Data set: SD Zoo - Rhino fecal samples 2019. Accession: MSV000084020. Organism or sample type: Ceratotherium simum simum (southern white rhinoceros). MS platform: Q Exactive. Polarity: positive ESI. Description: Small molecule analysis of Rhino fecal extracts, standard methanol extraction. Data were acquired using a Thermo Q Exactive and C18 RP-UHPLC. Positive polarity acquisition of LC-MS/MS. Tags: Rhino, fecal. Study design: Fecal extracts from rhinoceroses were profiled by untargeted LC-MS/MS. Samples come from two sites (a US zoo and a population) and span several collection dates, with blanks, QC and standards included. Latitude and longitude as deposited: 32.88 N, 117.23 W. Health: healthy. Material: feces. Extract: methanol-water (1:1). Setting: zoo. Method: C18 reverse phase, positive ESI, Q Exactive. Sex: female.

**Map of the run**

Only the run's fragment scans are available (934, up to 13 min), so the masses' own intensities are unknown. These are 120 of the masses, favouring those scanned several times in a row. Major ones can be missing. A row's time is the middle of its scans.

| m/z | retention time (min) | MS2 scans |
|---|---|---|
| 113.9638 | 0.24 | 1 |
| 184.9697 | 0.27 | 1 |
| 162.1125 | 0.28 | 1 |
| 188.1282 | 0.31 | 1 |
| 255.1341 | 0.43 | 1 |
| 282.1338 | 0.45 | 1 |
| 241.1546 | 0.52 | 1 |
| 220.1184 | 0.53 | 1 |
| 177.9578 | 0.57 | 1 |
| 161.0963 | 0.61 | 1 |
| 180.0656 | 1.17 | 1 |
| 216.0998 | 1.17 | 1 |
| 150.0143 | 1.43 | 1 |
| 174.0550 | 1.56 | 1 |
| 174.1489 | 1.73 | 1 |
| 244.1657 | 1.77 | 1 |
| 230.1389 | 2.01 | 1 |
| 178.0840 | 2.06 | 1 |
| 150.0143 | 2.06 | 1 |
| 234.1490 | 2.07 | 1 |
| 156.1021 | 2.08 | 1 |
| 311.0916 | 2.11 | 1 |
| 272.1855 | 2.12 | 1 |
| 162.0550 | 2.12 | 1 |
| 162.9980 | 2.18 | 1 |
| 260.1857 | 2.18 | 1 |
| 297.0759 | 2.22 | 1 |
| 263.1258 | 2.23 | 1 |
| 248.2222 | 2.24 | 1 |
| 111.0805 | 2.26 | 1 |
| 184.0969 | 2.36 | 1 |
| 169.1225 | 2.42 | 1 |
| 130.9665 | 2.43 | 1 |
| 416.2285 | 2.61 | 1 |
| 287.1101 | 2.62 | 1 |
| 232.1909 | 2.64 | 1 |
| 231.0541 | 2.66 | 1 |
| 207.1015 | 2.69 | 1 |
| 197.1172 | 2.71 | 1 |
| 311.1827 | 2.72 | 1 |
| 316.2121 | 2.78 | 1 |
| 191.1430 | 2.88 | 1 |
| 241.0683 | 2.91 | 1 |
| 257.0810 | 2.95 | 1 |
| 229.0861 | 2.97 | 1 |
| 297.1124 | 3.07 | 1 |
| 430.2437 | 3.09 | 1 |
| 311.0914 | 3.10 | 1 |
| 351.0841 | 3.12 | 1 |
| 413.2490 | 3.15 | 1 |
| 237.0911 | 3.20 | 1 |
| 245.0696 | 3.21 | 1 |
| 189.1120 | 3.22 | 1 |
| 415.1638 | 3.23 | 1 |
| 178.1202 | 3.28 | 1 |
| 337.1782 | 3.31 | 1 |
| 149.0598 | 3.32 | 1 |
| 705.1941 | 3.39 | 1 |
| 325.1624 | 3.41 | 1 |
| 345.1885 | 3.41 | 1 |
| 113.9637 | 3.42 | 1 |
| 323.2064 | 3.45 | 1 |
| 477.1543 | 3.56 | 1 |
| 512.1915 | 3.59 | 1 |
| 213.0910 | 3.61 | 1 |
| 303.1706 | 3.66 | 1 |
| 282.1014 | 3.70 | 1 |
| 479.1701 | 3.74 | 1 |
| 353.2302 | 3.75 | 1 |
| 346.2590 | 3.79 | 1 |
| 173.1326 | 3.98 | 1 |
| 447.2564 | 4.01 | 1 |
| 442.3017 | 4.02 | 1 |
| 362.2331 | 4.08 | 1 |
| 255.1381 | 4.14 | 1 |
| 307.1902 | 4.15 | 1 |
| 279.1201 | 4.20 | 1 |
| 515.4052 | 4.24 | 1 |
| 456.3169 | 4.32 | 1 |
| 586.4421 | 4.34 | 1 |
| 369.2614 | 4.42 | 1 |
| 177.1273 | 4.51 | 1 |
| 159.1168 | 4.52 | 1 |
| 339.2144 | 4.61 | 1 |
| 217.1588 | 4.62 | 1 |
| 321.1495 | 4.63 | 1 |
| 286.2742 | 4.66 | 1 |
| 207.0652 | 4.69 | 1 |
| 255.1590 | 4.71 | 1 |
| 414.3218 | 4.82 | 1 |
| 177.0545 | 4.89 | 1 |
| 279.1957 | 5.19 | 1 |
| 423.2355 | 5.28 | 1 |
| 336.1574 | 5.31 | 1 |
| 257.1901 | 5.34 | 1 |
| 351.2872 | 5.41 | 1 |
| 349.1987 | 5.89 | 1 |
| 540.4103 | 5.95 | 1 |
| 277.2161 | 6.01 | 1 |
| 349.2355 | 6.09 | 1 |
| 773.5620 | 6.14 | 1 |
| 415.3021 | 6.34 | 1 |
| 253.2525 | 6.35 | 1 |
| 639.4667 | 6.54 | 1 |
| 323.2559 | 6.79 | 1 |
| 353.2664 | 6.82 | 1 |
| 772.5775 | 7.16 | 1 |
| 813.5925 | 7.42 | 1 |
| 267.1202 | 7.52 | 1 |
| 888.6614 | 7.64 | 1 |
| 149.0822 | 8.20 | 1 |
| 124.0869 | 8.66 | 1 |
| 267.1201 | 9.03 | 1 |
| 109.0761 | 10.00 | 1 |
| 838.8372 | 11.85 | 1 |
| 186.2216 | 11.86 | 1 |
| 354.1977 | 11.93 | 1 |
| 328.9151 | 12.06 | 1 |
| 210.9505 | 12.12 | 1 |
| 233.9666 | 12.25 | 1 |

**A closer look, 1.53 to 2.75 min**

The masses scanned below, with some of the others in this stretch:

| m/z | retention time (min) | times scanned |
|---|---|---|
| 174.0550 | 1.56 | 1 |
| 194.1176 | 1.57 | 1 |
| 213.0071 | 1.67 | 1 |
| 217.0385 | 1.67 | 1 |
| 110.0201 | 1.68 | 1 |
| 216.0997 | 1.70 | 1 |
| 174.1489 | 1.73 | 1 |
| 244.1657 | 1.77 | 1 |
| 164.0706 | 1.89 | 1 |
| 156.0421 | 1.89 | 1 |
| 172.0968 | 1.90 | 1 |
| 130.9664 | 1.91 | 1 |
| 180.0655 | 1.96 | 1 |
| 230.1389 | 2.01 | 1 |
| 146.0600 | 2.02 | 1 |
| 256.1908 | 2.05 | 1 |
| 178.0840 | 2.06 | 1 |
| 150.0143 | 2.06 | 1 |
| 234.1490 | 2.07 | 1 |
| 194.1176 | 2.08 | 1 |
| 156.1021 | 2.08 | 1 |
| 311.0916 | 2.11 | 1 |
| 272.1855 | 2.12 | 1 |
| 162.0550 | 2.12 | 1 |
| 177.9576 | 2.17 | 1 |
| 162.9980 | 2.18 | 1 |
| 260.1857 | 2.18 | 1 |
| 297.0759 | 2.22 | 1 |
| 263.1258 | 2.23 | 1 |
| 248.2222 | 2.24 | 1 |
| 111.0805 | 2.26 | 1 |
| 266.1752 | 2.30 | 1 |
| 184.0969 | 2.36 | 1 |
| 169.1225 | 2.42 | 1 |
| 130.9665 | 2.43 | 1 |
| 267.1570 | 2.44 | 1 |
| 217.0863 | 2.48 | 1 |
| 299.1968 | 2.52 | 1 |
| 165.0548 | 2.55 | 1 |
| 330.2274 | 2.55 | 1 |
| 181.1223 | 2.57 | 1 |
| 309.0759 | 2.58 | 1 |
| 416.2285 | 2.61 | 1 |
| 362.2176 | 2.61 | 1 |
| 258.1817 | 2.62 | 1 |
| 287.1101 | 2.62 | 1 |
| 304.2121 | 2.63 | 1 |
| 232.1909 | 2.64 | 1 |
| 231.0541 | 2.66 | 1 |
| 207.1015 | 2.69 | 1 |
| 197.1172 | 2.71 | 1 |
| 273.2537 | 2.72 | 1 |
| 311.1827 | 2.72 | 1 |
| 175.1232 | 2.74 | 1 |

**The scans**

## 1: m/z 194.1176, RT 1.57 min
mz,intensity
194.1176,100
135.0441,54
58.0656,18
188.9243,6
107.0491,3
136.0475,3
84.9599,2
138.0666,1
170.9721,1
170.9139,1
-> [M]+ of C11H16NO2; best candidate, uncertain: (4-carboxyphenyl)methyl-trimethylazanium, C[N+](C)(C)Cc1ccc(C(=O)O)cc1. Estimated probability 0.57.
Peak assignments:
  194.1176 C11H16NO2+ (precursor)
  135.0441 C8H7O2+
  107.0491 C7H7O+
  58.0656 C3H8N+
Possible structures for C11H16NO2 [M]+ (probability):
  (4-carboxyphenyl)methyl-trimethylazanium, C[N+](C)(C)Cc1ccc(C(=O)O)cc1 0.57
  (3-carboxyphenyl)methyl-trimethylazanium, C[N+](C)(C)Cc1cccc(C(=O)O)c1 0.06
  none of these 0.37

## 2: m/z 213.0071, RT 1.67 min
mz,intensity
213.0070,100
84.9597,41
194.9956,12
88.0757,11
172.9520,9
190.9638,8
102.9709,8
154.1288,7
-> Reads as inorganic or metal-containing ion. Estimated probability 0.80.

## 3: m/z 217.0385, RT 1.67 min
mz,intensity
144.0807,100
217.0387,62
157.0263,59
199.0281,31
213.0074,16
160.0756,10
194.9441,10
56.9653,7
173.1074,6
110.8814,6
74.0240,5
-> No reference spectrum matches. No confident formula. Neutral losses: H2O to 199.0281. By mass alone: 74.0240 C2H4NO2+.

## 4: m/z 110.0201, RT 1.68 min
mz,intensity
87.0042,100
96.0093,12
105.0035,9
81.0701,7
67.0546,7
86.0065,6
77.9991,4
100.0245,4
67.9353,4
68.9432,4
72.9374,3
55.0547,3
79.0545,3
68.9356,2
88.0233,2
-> Reads as inorganic or metal-containing ion. A better scan would help confirm this. Estimated probability 0.89.

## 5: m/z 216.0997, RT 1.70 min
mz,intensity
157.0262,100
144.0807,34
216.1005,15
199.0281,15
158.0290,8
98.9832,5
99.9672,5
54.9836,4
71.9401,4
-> Best ion formula, uncertain: C11H15NNaO2+. Estimated probability 0.68.
Peak assignments:
  216.1005 C11H15NNaO2+ (precursor)
  157.0262 C8H6NaO2+
  144.0807 C10H10N+
Possible structures for C11H15NO2 [M+Na]+ (probability):
  2-phenyl-2-(trimethylazaniumyl)acetate, C[N+](C)(C)C(C(=O)[O-])c1ccccc1 0.10
  none of these 0.90

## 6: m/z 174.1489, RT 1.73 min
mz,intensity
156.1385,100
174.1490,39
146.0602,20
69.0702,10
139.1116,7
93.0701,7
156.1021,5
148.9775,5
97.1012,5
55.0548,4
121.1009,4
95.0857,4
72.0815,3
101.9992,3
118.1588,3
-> [M+H]+ of C9H19NO2; best candidate, uncertain: 9-aminononanoic acid, NCCCCCCCCC(=O)O. Estimated probability 0.66.
Peak assignments:
  174.1490 C9H20NO2+ (precursor)
  156.1385 C9H18NO+
  139.1116 C9H15O+
  97.1012 C7H13+
  93.0701 C7H9+
  69.0702 C5H9+
Possible structures for C9H19NO2 [M+H]+ (probability):
  9-aminononanoic acid, NCCCCCCCCC(=O)O 0.66
  none of these 0.34

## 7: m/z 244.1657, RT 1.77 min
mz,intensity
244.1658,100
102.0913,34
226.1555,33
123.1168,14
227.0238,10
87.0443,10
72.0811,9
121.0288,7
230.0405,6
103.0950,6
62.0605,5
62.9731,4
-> Best ion formula, uncertain: C11H22N3O3+. Estimated probability 0.77.
Peak assignments:
  244.1658 C11H22N3O3+ (precursor)
  226.1555 C11H20N3O2+
  123.1168 C9H15+
  121.0288 C7H5O2+
  102.0913 C5H12NO+
  87.0443 C4H7O2+
  72.0811 C4H10N+
  62.0605 C2H8NO+

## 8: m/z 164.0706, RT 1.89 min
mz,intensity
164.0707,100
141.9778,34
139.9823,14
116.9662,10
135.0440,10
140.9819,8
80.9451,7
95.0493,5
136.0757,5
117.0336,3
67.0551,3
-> Composition C9H10NO2+; not identified further. A better scan would help confirm this.

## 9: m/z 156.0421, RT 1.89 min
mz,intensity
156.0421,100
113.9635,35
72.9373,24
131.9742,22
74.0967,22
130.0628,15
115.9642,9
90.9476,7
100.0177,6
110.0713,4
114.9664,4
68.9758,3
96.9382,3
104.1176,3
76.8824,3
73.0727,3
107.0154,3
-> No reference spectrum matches. No confident formula.

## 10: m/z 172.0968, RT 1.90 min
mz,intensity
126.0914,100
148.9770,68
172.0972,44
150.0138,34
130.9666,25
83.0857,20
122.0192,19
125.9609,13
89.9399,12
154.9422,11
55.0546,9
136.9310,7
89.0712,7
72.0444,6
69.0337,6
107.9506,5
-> C8H14NO3+; most likely C8H13NO3 as [M+H]+. No structure assigned. Much of the strong signal is not assigned to this ion.

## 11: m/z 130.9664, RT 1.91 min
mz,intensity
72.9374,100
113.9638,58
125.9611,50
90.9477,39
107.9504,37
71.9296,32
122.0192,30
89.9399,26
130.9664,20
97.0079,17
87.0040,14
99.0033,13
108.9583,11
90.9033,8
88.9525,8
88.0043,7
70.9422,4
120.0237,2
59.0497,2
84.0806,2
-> Probably not a sample metabolite as such: iron adduct ion, FeC2H5NO2+. Estimated probability 0.97.

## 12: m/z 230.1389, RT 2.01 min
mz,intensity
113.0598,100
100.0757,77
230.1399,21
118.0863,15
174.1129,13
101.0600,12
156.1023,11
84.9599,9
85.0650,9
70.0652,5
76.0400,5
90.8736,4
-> C11H20NO4+; most likely C11H19NO4 as [M+H]+. No structure assigned. Estimated probability 0.90.
Peak assignments:
  230.1399 C11H20NO4+ (precursor)
  174.1129 C8H16NO3+
  156.1023 C8H14NO2+
  118.0863 C5H12NO2+
  113.0598 C6H9O2+
  101.0600 C5H9O2+
  100.0757 C5H10NO+
  85.0650 C5H9O+
  76.0400 C2H6NO2+
  70.0652 C4H8N+
Possible structures for C11H19NO4 [M+H]+ (probability):
  3-methyl-2-(5-oxohexanoylamino)butanoic acid, CC(=O)CCCC(=O)NC(C(=O)O)C(C)C 0.07
  CC(=CC(=O)NCCCCC(=O)O)CCO (in silico) 0.03
  none of these 0.90

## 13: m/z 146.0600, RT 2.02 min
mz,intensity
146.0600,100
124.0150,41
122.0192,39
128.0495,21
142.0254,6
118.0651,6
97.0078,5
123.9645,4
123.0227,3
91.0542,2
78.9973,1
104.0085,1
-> Composition C9H8NO+; not identified further.

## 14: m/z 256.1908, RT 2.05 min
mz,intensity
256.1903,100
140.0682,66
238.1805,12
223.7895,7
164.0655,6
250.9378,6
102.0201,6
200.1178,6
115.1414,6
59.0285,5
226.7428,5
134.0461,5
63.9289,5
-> Best ion formula, uncertain: C14H26NO3+. A better scan would help confirm this.

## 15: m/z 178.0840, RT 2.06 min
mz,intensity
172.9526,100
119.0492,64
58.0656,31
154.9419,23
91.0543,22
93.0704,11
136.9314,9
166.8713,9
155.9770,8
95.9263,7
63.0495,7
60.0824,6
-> Best ion formula, uncertain: C8H13NNaO2+. Estimated probability 0.57.
Peak assignments:
  119.0492 C8H7O+
  93.0704 C7H9+
  91.0543 C7H7+
  58.0656 C3H8N+

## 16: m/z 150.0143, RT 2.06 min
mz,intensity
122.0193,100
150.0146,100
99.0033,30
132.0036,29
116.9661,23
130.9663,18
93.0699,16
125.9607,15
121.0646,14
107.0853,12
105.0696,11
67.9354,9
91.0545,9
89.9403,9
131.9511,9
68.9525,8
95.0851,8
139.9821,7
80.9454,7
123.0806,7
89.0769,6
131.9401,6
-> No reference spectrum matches. No confident formula. Neutral losses: H2O to 132.0036, CO to 122.0193.

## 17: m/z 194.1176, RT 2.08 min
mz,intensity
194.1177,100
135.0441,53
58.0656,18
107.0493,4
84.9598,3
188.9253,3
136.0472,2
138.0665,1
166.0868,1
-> [M]+ of C11H16NO2; best candidate, uncertain: (4-carboxyphenyl)methyl-trimethylazanium, C[N+](C)(C)Cc1ccc(C(=O)O)cc1. Estimated probability 0.57.
Peak assignments:
  194.1177 C11H16NO2+ (precursor)
  135.0441 C8H7O2+
  107.0493 C7H7O+
  58.0656 C3H8N+
Possible structures for C11H16NO2 [M]+ (probability):
  (4-carboxyphenyl)methyl-trimethylazanium, C[N+](C)(C)Cc1ccc(C(=O)O)cc1 0.57
  (3-carboxyphenyl)methyl-trimethylazanium, C[N+](C)(C)Cc1cccc(C(=O)O)c1 0.06
  none of these 0.37

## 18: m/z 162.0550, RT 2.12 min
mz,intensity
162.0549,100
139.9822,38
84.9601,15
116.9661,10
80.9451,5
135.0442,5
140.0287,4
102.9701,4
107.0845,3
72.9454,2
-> Probably not a sample metabolite as such: magnesium adduct ion, MgC3H12N3OS+. Estimated probability 0.56.

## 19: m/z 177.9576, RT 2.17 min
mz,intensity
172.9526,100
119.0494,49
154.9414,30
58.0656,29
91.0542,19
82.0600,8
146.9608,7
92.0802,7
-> Reads as inorganic or metal-containing ion. A better scan would help confirm this. Estimated probability 0.78.

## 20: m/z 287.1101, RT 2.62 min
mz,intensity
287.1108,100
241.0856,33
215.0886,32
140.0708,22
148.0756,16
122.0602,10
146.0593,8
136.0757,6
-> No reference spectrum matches. No confident formula. By mass alone: 140.0708 C7H10NO2+, 136.0757 C8H10NO+, 122.0602 C7H8NO+.

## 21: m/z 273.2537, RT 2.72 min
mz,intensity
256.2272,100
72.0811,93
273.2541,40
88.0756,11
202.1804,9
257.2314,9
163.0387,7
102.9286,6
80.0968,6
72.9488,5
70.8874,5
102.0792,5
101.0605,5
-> Composition C15H33N2O2+; not identified further. Estimated probability 1.00.
Peak assignments:
  273.2541 C15H33N2O2+ (precursor)
  256.2272 C15H30NO2+
  202.1804 C11H24NO2+
  101.0605 C5H9O2+
  88.0756 C4H10NO+
  72.0811 C4H10N+

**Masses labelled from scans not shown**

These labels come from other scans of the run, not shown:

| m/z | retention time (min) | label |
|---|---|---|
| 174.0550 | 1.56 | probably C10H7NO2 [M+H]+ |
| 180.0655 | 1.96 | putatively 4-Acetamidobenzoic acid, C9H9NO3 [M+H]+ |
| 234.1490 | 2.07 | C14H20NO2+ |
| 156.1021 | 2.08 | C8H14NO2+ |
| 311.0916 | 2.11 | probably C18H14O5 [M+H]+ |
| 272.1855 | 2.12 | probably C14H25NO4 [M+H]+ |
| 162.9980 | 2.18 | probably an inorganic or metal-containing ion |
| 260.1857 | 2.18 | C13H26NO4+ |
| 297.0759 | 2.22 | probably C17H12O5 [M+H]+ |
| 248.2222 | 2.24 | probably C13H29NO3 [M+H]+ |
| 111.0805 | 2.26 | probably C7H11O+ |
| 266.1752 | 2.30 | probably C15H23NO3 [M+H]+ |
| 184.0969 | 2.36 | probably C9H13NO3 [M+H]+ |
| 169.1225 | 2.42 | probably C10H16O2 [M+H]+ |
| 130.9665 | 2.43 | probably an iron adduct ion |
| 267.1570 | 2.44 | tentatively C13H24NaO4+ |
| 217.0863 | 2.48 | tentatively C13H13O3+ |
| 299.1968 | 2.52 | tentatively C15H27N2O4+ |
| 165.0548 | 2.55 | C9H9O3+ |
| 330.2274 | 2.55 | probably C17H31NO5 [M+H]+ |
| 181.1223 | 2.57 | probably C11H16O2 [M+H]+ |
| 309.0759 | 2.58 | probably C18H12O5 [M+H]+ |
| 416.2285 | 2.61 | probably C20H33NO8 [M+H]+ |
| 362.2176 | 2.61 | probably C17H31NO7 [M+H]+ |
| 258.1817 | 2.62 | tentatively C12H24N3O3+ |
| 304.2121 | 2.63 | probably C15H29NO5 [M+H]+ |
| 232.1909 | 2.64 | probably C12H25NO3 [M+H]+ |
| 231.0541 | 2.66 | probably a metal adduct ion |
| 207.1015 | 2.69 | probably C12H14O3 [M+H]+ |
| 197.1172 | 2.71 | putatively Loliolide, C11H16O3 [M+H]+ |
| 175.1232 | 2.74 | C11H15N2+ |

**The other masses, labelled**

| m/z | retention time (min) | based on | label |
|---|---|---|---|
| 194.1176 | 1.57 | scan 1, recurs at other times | tentatively (4-carboxyphenyl)methyl-trimethylazanium, C11H16NO2 [M]+, usually a lab contaminant (perhaps background, or a peak's tail) |
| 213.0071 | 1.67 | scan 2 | probably an inorganic or metal-containing ion |
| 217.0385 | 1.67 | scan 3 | unknown |
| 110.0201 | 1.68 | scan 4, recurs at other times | probably an inorganic or metal-containing ion (perhaps background, or a peak's tail) |
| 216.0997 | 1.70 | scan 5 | tentatively C11H15NNaO2+ |
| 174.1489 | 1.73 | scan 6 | tentatively 9-aminononanoic acid, C9H19NO2 [M+H]+ |
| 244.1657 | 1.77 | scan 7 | tentatively C11H22N3O3+ |
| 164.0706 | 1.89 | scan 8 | probably C9H10NO2+ |
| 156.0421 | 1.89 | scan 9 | unknown |
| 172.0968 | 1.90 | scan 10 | probably C8H13NO3 [M+H]+ (the spectrum may be mixed) |
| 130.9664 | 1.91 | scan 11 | probably an iron adduct ion |
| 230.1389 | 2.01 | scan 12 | probably C11H19NO4 [M+H]+ |
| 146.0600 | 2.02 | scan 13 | probably C9H8NO+ |
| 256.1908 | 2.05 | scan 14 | tentatively C14H26NO3+ |
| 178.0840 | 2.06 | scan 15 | tentatively C8H13NNaO2+ |
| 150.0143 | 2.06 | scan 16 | unknown |
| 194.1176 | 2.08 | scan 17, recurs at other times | tentatively (4-carboxyphenyl)methyl-trimethylazanium, C11H16NO2 [M]+, usually a lab contaminant (perhaps background, or a peak's tail) |
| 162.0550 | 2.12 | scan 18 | probably a magnesium adduct ion |
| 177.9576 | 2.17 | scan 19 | probably an inorganic or metal-containing ion |
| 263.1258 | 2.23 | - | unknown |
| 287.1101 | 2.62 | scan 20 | unknown |
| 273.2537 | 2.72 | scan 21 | C15H33N2O2+ |
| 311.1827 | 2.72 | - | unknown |